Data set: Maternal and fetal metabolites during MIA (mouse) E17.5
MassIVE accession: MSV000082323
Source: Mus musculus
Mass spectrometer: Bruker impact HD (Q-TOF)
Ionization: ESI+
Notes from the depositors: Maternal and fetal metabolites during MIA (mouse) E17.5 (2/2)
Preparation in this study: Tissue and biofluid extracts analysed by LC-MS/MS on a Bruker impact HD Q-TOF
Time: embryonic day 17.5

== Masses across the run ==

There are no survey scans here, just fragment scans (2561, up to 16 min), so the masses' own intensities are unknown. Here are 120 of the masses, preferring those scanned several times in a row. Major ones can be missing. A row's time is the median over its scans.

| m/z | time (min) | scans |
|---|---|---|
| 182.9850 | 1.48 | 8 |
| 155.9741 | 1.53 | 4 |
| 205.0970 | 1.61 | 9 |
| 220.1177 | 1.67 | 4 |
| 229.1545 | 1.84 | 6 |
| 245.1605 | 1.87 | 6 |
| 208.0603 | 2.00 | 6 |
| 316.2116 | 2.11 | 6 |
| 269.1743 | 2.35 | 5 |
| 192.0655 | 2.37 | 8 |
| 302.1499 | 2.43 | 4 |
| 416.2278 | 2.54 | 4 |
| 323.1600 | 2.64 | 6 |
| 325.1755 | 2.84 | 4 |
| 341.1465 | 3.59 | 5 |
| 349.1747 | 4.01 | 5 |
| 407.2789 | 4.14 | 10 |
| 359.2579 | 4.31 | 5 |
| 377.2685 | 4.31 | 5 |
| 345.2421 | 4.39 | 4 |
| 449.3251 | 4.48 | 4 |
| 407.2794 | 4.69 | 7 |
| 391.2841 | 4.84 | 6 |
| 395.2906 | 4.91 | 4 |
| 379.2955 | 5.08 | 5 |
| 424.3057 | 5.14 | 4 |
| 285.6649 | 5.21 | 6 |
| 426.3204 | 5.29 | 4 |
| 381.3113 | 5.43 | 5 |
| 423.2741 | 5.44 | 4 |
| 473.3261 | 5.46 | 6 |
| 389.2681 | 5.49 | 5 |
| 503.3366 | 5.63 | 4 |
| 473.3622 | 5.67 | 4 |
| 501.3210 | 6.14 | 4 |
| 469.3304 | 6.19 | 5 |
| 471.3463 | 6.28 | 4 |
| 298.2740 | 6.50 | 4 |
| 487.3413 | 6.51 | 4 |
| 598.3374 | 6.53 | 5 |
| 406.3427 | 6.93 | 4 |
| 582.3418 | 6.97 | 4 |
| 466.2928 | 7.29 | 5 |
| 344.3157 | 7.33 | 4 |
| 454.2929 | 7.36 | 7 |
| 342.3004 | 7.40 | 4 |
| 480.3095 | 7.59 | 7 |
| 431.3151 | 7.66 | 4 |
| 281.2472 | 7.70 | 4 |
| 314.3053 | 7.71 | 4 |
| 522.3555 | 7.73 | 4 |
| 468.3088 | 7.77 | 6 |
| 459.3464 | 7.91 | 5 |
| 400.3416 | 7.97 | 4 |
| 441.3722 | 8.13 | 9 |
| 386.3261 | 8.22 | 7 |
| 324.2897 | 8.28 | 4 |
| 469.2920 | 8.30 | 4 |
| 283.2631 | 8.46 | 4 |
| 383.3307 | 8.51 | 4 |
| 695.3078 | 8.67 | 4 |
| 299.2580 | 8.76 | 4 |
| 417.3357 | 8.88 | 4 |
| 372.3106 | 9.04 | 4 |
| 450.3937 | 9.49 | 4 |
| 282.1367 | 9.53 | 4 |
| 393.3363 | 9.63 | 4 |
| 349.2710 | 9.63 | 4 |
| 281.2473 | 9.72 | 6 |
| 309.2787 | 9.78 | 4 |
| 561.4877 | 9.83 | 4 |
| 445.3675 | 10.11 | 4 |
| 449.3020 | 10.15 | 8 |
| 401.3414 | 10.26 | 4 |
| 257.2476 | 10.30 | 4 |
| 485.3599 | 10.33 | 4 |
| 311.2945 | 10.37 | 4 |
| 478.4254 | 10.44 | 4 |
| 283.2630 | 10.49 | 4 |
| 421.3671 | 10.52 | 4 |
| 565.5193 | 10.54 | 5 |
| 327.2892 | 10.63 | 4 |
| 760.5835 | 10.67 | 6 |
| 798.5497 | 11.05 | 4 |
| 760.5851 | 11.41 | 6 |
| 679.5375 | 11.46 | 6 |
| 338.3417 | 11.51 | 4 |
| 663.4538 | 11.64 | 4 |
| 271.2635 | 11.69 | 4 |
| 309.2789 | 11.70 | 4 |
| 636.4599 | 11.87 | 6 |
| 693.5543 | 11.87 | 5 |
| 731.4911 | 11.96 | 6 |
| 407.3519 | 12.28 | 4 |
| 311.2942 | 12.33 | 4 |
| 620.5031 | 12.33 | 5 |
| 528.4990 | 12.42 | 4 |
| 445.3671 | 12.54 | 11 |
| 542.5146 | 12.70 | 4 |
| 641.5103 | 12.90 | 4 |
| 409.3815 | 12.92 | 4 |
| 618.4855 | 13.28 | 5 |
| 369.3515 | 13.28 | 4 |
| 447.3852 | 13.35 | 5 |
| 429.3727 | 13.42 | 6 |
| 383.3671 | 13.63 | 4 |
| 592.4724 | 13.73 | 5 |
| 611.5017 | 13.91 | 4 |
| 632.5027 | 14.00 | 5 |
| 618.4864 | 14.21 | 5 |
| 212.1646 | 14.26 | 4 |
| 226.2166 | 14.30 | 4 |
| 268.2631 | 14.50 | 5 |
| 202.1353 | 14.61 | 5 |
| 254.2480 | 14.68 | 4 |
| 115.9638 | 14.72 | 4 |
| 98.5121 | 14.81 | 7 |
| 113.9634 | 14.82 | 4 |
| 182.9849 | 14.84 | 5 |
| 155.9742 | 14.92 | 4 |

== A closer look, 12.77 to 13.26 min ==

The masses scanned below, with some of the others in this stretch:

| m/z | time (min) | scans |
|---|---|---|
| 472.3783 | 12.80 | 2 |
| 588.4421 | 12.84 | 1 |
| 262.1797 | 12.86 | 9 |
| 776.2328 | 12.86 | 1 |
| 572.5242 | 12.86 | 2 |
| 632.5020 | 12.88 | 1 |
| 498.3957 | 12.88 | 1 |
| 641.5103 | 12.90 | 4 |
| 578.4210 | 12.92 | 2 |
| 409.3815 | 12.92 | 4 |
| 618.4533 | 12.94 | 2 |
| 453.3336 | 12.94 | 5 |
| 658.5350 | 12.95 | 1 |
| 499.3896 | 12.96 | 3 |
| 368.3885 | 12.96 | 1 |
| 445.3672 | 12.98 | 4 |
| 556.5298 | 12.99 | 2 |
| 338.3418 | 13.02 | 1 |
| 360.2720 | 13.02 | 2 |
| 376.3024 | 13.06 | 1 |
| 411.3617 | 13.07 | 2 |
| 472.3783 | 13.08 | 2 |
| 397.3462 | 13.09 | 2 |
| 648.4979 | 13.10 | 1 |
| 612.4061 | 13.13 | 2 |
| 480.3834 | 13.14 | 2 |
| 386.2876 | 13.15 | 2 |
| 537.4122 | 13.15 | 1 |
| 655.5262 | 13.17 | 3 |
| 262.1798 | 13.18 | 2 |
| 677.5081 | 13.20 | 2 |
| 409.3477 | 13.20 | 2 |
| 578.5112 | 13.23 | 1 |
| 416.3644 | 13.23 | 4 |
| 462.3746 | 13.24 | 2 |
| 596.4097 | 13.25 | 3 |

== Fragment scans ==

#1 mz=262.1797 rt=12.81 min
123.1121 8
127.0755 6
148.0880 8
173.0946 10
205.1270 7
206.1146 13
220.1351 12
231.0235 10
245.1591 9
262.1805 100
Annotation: Tentative composition C16H24NO2+. A better scan would help confirm this.

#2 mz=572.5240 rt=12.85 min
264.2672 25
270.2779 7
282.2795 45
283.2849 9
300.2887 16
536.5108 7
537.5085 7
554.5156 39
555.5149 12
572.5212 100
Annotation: Likely formula C34H69NO5 ([M+H]+, ion C34H70NO5+).
Peak assignments: 270.2779: C17H36NO+; 282.2795: C18H36NO+; 300.2887: C18H38NO2+; 554.5156: C34H68NO4+ (loss of H2O); 572.5212: C34H70NO5+ (precursor)

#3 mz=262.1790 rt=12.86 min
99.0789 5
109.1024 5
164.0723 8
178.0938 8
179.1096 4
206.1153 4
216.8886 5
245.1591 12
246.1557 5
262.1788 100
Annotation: Tentative composition C16H24NO2+. A better scan would help confirm this.

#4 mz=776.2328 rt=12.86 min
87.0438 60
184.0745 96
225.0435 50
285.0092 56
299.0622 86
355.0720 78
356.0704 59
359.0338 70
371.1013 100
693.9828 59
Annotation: Low-mass fragments fit 87.0438 C4H7O2+.

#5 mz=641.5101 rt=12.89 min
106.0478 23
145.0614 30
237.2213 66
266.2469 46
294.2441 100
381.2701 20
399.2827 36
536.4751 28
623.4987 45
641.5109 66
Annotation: The ion is C36H69N2O7+. A better scan would help confirm this.

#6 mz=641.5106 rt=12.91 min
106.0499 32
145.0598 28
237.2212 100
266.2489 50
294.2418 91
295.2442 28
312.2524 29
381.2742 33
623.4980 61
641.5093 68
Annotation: Likely formula C36H68N2O7 ([M+H]+, ion C36H69N2O7+).
Candidates for C36H68N2O7 [M+H]+, with the chance of each: Topostin D (D640), CCCCCCCCCCCCCC(CC(=O)NCC(=O)NC(CO)C(=O)O)OC(=O)CCCCCCCCCCCC(C)C: 0.14; CC(C)CCCCCCCCCCCC(=O)OC(CCCCCCCCCCC(C)C)CC(=O)NCC(=O)NC(CO)C(=O)O: 0.14; NAGlySer 15:0/16:0, CCCCCCCCCCCCCCC(=O)OC(CCCCCCCC)CCCCCCC(=O)NCC(=O)NC(CO)C(=O)O: 0.04; none of these: 0.68
Peak assignments: 106.0499: C3H8NO3+; 145.0598: C5H9N2O3+; 237.2212: C16H29O+; 294.2418: C18H32NO2+; 312.2524: C18H34NO3+; 381.2742: C21H37N2O4+; 623.4980: C36H67N2O6+ (loss of H2O); 641.5093: C36H69N2O7+ (precursor)

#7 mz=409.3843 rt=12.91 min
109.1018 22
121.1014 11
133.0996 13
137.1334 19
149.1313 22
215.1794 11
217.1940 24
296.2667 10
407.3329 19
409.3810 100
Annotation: Tentative composition C30H49+. A better scan would help confirm this.

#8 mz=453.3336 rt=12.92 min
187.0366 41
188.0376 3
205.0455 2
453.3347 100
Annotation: Tentative composition C28H46NaO3+.
Candidates for C28H46O3 [M+Na]+, with the chance of each: Cc1c(O)cc2c(c1C=O)OC(C)(CCCC(C)CCCC(C)CCCC(C)C)CC2: 0.11; Cc1cc(O)c(C=O)c2c1OC(C)(CCCC(C)CCCC(C)CCCC(C)C)CC2: 0.10; CC(=O)c1c(O)ccc2c1OC(C)(CCCC(C)CCCC(C)CCCC(C)C)CC2: 0.06; CC(=O)c1cc2c(cc1O)OC(C)(CCCC(C)CCCC(C)CCCC(C)C)CC2: 0.04; none of these: 0.69
Peak assignments: 187.0366: C9H8NaO3+; 453.3347: C28H46NaO3+ (precursor)

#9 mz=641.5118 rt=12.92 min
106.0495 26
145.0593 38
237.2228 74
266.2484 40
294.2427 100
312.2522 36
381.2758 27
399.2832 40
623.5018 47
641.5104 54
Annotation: Likely formula C36H68N2O7 ([M+H]+, ion C36H69N2O7+).
Candidates for C36H68N2O7 [M+H]+, with the chance of each: Topostin D (D640), CCCCCCCCCCCCCC(CC(=O)NCC(=O)NC(CO)C(=O)O)OC(=O)CCCCCCCCCCCC(C)C: 0.14; CC(C)CCCCCCCCCCCC(=O)OC(CCCCCCCCCCC(C)C)CC(=O)NCC(=O)NC(CO)C(=O)O: 0.14; NAGlySer 15:0/16:0, CCCCCCCCCCCCCCC(=O)OC(CCCCCCCC)CCCCCCC(=O)NCC(=O)NC(CO)C(=O)O: 0.04; none of these: 0.68
Peak assignments: 106.0495: C3H8NO3+; 266.2484: C17H32NO+; 294.2427: C18H32NO2+; 312.2522: C18H34NO3+; 381.2758: C21H37N2O4+; 641.5104: C36H69N2O7+ (precursor)

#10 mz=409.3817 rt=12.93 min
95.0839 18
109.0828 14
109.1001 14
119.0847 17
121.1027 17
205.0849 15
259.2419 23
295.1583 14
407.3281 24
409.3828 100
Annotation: Tentative composition C30H49+. A better scan would help confirm this.

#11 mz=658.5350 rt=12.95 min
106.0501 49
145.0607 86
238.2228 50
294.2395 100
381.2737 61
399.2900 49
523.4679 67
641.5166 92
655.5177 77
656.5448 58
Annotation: Elutes with scan 6, and the two masses fit one molecule, C36H68N2O7, as [M+H]+ there and [M+NH4]+ here. So this ion is probably C36H72N3O7+.

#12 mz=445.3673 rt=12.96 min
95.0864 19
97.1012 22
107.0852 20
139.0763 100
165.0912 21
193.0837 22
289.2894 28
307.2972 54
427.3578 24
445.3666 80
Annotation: The ion is C29H49O3+. A better scan would help confirm this.

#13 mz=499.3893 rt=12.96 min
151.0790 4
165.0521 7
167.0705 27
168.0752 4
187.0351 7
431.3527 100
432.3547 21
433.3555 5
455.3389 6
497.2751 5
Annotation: Low-mass fragments fit 167.0705 C9H11O3+. Formula candidates: C31H51N2O3+ 0.21.

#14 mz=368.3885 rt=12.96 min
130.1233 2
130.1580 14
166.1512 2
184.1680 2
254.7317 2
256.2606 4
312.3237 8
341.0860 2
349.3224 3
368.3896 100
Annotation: Tentative composition C24H50NO+. This spectrum alone may not be enough to confirm it.

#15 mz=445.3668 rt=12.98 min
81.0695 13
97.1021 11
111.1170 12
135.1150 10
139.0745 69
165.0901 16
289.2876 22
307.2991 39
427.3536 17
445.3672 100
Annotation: Likely formula C29H48O3 ([M+H]+, ion C29H49O3+). A better scan would help confirm this.
Peak assignments: 81.0695: C6H9+; 111.1170: C8H15+; 139.0745: C8H11O2+; 165.0901: C10H13O2+; 307.2991: C21H39O+ (loss of C8H10O2); 445.3672: C29H49O3+ (precursor)

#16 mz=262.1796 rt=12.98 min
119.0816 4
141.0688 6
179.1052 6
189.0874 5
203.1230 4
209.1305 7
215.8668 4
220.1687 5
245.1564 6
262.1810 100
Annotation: Tentative composition C16H24NO2+.

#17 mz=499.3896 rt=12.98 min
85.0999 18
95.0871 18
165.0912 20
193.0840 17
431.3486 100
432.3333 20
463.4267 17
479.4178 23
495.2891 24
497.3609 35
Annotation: Low-mass fragments fit 165.0912 C10H13O2+.

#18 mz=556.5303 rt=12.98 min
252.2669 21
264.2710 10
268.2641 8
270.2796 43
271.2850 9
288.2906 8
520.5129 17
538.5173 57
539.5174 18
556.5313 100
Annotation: Tentatively the lipid Cer 34:0;O3 (C34H69NO4, [M+H]+). A better scan would help confirm this.
Peak assignments: 268.2641: C17H34NO+; 270.2796: C17H36NO+; 538.5173: C34H68NO3+ (loss of H2O); 556.5313: C34H70NO4+ (precursor)

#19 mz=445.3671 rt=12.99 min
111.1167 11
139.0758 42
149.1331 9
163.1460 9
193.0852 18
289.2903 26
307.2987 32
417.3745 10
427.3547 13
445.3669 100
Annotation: Likely formula C29H48O3 ([M+H]+, ion C29H49O3+).
Peak assignments: 111.1167: C8H15+; 139.0758: C8H11O2+; 149.1331: C11H17+; 193.0852: C11H13O3+; 307.2987: C21H39O+ (loss of C8H10O2); 445.3669: C29H49O3+ (precursor)

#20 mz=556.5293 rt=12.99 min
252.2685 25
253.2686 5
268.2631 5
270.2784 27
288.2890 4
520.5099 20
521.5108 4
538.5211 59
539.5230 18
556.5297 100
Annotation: The ion is C34H70NO4+.

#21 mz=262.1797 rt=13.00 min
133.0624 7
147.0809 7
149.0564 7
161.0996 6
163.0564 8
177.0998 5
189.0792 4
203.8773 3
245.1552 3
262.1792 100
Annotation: Tentative composition C16H24NO2+.

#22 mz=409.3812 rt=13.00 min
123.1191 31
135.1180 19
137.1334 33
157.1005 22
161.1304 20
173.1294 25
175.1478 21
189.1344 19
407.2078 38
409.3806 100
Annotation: The ion is C30H49+. A better scan would help confirm this.

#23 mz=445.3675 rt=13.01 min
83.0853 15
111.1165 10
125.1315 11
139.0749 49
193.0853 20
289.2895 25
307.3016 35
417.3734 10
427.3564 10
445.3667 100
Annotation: Likely formula C29H48O3 ([M+H]+, ion C29H49O3+).
Peak assignments: 83.0853: C6H11+; 111.1165: C8H15+; 125.1315: C9H17+; 139.0749: C8H11O2+; 193.0853: C11H13O3+; 289.2895: C21H37+ (loss of C8H12O3); 417.3734: C28H49O2+ (loss of CO); 427.3564: C29H47O2+ (loss of H2O); 445.3667: C29H49O3+ (precursor)

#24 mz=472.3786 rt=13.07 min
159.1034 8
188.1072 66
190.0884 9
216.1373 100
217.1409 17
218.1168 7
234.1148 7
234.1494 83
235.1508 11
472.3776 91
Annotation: Tentative composition C30H50NO3+.
Peak assignments: 188.1072: C12H14NO+; 216.1373: C14H18NO+; 218.1168: C13H16NO2+; 234.1494: C14H20NO2+; 472.3776: C30H50NO3+ (precursor)

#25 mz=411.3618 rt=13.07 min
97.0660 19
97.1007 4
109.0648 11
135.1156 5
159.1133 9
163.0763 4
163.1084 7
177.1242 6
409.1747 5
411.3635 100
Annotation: Tentative composition C29H47O+. A better scan would help confirm this.

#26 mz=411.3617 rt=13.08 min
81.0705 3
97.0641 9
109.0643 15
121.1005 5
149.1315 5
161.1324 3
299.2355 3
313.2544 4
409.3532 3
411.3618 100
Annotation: Tentative composition C29H47O+.
Candidates for C29H46O [M+H]+, with the chance of each: Stigmasta-4,22-dien-3-one, CCC(C=CC(C)C1CCC2C3CCC4=CC(=O)CCC4(C)C3CCC12C)C(C)C: 0.10; C=C(CCC(C)C1CCC2C3CCC4=CC(=O)CCC4(C)C3CCC12C)C(C)(C)C: 0.08; CCC(=CCC(C)C)C(C)C1CCC2C3CCC4=CC(=O)CCC4(C)C3CCC12C: 0.08; C=C(C)C(C)(C)CCC(C)C1CCC2C3CCC4=CC(=O)CCC4(C)C3CCC12C: 0.06; none of these: 0.68
Peak assignments: 81.0705: C6H9+; 97.0641: C6H9O+; 109.0643: C7H9O+; 121.1005: C9H13+; 149.1315: C11H17+; 161.1324: C12H17+; 299.2355: C21H31O+ (loss of C8H16); 411.3618: C29H47O+ (precursor)

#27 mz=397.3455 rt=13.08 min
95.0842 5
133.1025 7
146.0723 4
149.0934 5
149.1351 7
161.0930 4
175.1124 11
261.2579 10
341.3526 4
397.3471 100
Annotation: Tentative composition C28H45O+.

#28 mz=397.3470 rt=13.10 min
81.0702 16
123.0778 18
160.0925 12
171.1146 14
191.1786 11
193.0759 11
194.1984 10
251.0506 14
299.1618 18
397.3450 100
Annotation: Tentative composition C28H45O+. A better scan would help confirm this.

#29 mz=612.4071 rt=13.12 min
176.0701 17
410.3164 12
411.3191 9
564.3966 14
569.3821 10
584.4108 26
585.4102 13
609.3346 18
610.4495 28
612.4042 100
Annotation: Precursor loses CO to 584.4108.

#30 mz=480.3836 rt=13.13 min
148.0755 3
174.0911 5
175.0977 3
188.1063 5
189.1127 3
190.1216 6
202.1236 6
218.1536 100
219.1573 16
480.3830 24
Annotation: Formula candidates: C32H50NO2+ 0.73. Assuming C32H50NO2+: peaks explained: 218.1536 C14H20NO+, 190.1216 C12H16NO+, 188.1063 C12H14NO+, 174.0911 C11H12NO+.

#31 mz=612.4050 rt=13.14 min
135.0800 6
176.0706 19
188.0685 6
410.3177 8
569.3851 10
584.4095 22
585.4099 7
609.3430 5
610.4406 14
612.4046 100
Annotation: Precursor loses CO to 584.4095. Low-mass fragments fit 135.0800 C9H11O+.

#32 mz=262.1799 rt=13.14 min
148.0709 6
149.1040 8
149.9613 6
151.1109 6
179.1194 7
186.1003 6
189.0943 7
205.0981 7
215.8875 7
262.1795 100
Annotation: Tentative composition C16H24NO2+.

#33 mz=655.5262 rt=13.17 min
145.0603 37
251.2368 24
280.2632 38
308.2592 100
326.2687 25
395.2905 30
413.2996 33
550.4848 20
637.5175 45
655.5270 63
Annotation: Likely formula C37H70N2O7 ([M+H]+, ion C37H71N2O7+).
Candidates for C37H70N2O7 [M+H]+, with the chance of each: CC(C)CCCCCCCCCCCC(=O)OC(CCCCCCCCCCCC(C)C)CC(=O)NCC(=O)NC(CO)C(=O)O: 0.49; NAGlySer 15:0/17:0, CCCCCCCCCCCCCCC(=O)OC(CCCCCCCC)CCCCCCCC(=O)NCC(=O)NC(CO)C(=O)O: 0.05; none of these: 0.46
Peak assignments: 145.0603: C5H9N2O3+; 251.2368: C17H31O+; 280.2632: C18H34NO+; 308.2592: C19H34NO2+; 326.2687: C19H36NO3+; 395.2905: C22H39N2O4+; 413.2996: C22H41N2O5+; 655.5270: C37H71N2O7+ (precursor)

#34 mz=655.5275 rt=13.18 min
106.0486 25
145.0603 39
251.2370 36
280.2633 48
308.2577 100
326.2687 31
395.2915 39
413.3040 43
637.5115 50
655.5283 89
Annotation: Likely formula C37H70N2O7 ([M+H]+, ion C37H71N2O7+). Class: Carboxylic acids and derivatives.
Candidates for C37H70N2O7 [M+H]+, with the chance of each: CC(C)CCCCCCCCCCCC(=O)OC(CCCCCCCCCCCC(C)C)CC(=O)NCC(=O)NC(CO)C(=O)O: 0.49; NAGlySer 15:0/17:0, CCCCCCCCCCCCCCC(=O)OC(CCCCCCCC)CCCCCCCC(=O)NCC(=O)NC(CO)C(=O)O: 0.05; none of these: 0.46
Peak assignments: 145.0603: C5H9N2O3+; 251.2370: C17H31O+; 280.2633: C18H34NO+; 308.2577: C19H34NO2+; 326.2687: C19H36NO3+; 395.2915: C22H39N2O4+; 655.5283: C37H71N2O7+ (precursor)

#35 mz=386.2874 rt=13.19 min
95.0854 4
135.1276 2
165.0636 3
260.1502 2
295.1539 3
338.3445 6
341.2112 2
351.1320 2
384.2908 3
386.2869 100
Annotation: Low-mass fragments fit 95.0854 C7H11+.

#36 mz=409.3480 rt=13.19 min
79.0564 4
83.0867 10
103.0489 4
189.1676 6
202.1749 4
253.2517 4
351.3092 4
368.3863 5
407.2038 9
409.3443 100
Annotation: Unknown.

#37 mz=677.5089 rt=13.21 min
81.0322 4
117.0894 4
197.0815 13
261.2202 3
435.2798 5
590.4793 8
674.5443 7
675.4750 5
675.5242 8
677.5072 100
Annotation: Comes out with scan 33, and the two masses fit one molecule, C37H70N2O7, as [M+H]+ there and [M+Na]+ here. That would make the ion C37H70N2NaO7+.

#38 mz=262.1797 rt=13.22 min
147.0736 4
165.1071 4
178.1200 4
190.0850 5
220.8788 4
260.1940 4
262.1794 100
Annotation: Tentative composition C16H24NO2+. A better scan would help confirm this.

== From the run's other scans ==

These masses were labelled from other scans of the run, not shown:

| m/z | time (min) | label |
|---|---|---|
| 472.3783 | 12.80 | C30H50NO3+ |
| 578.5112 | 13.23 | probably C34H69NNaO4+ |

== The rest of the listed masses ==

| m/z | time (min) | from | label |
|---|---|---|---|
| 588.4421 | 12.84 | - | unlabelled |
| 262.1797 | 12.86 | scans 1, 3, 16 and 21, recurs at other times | tentatively C16H24NO2+ (perhaps background, or a peak's tail) |
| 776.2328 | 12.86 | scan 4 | unlabelled |
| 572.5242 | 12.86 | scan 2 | probably C34H69NO5 [M+H]+ |
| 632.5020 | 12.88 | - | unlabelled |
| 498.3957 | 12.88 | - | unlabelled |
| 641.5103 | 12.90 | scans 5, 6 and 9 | probably C36H68N2O7 [M+H]+ |
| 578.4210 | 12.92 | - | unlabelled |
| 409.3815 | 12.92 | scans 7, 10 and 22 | tentatively C30H49+ |
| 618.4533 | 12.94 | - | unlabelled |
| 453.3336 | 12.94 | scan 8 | tentatively C28H46NaO3+ |
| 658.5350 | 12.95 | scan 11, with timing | probably [M+NH4]+ of the molecule that gives 641.5103 (C36H68N2O7) |
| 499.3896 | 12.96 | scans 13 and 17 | unlabelled |
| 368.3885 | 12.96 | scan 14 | tentatively C24H50NO+ |
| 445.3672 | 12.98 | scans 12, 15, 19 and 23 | probably C29H48O3 [M+H]+ |
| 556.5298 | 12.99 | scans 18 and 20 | tentatively Cer 34:0;O3, C34H69NO4 [M+H]+ |
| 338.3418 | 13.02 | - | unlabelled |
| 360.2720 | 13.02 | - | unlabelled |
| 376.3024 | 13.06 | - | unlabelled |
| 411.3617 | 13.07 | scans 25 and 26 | tentatively C29H47O+ |
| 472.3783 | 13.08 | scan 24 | tentatively C30H50NO3+ |
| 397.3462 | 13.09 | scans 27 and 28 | tentatively C28H45O+ |
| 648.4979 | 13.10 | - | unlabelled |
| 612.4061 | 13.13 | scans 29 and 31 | unlabelled |
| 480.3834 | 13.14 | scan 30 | unlabelled |
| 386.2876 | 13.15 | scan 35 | unlabelled |
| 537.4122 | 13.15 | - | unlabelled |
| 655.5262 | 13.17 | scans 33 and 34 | probably C37H70N2O7 [M+H]+ |
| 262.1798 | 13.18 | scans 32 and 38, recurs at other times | tentatively C16H24NO2+ (perhaps background, or a peak's tail) |
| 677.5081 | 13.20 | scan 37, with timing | probably [M+Na]+ of the molecule that gives 655.5262 (C37H70N2O7) |
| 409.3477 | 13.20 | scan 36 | unlabelled |
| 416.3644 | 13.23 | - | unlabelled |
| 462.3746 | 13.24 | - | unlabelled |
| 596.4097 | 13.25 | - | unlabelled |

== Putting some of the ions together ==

- At 12.90 min, 2 masses probably come from one molecule, C36H68N2O7: 641.5103 [M+H]+ and 658.5350 [M+NH4]+.
- At 13.17 min, 2 masses probably come from one molecule, C37H70N2O7: 655.5262 [M+H]+ and 677.5081 [M+Na]+.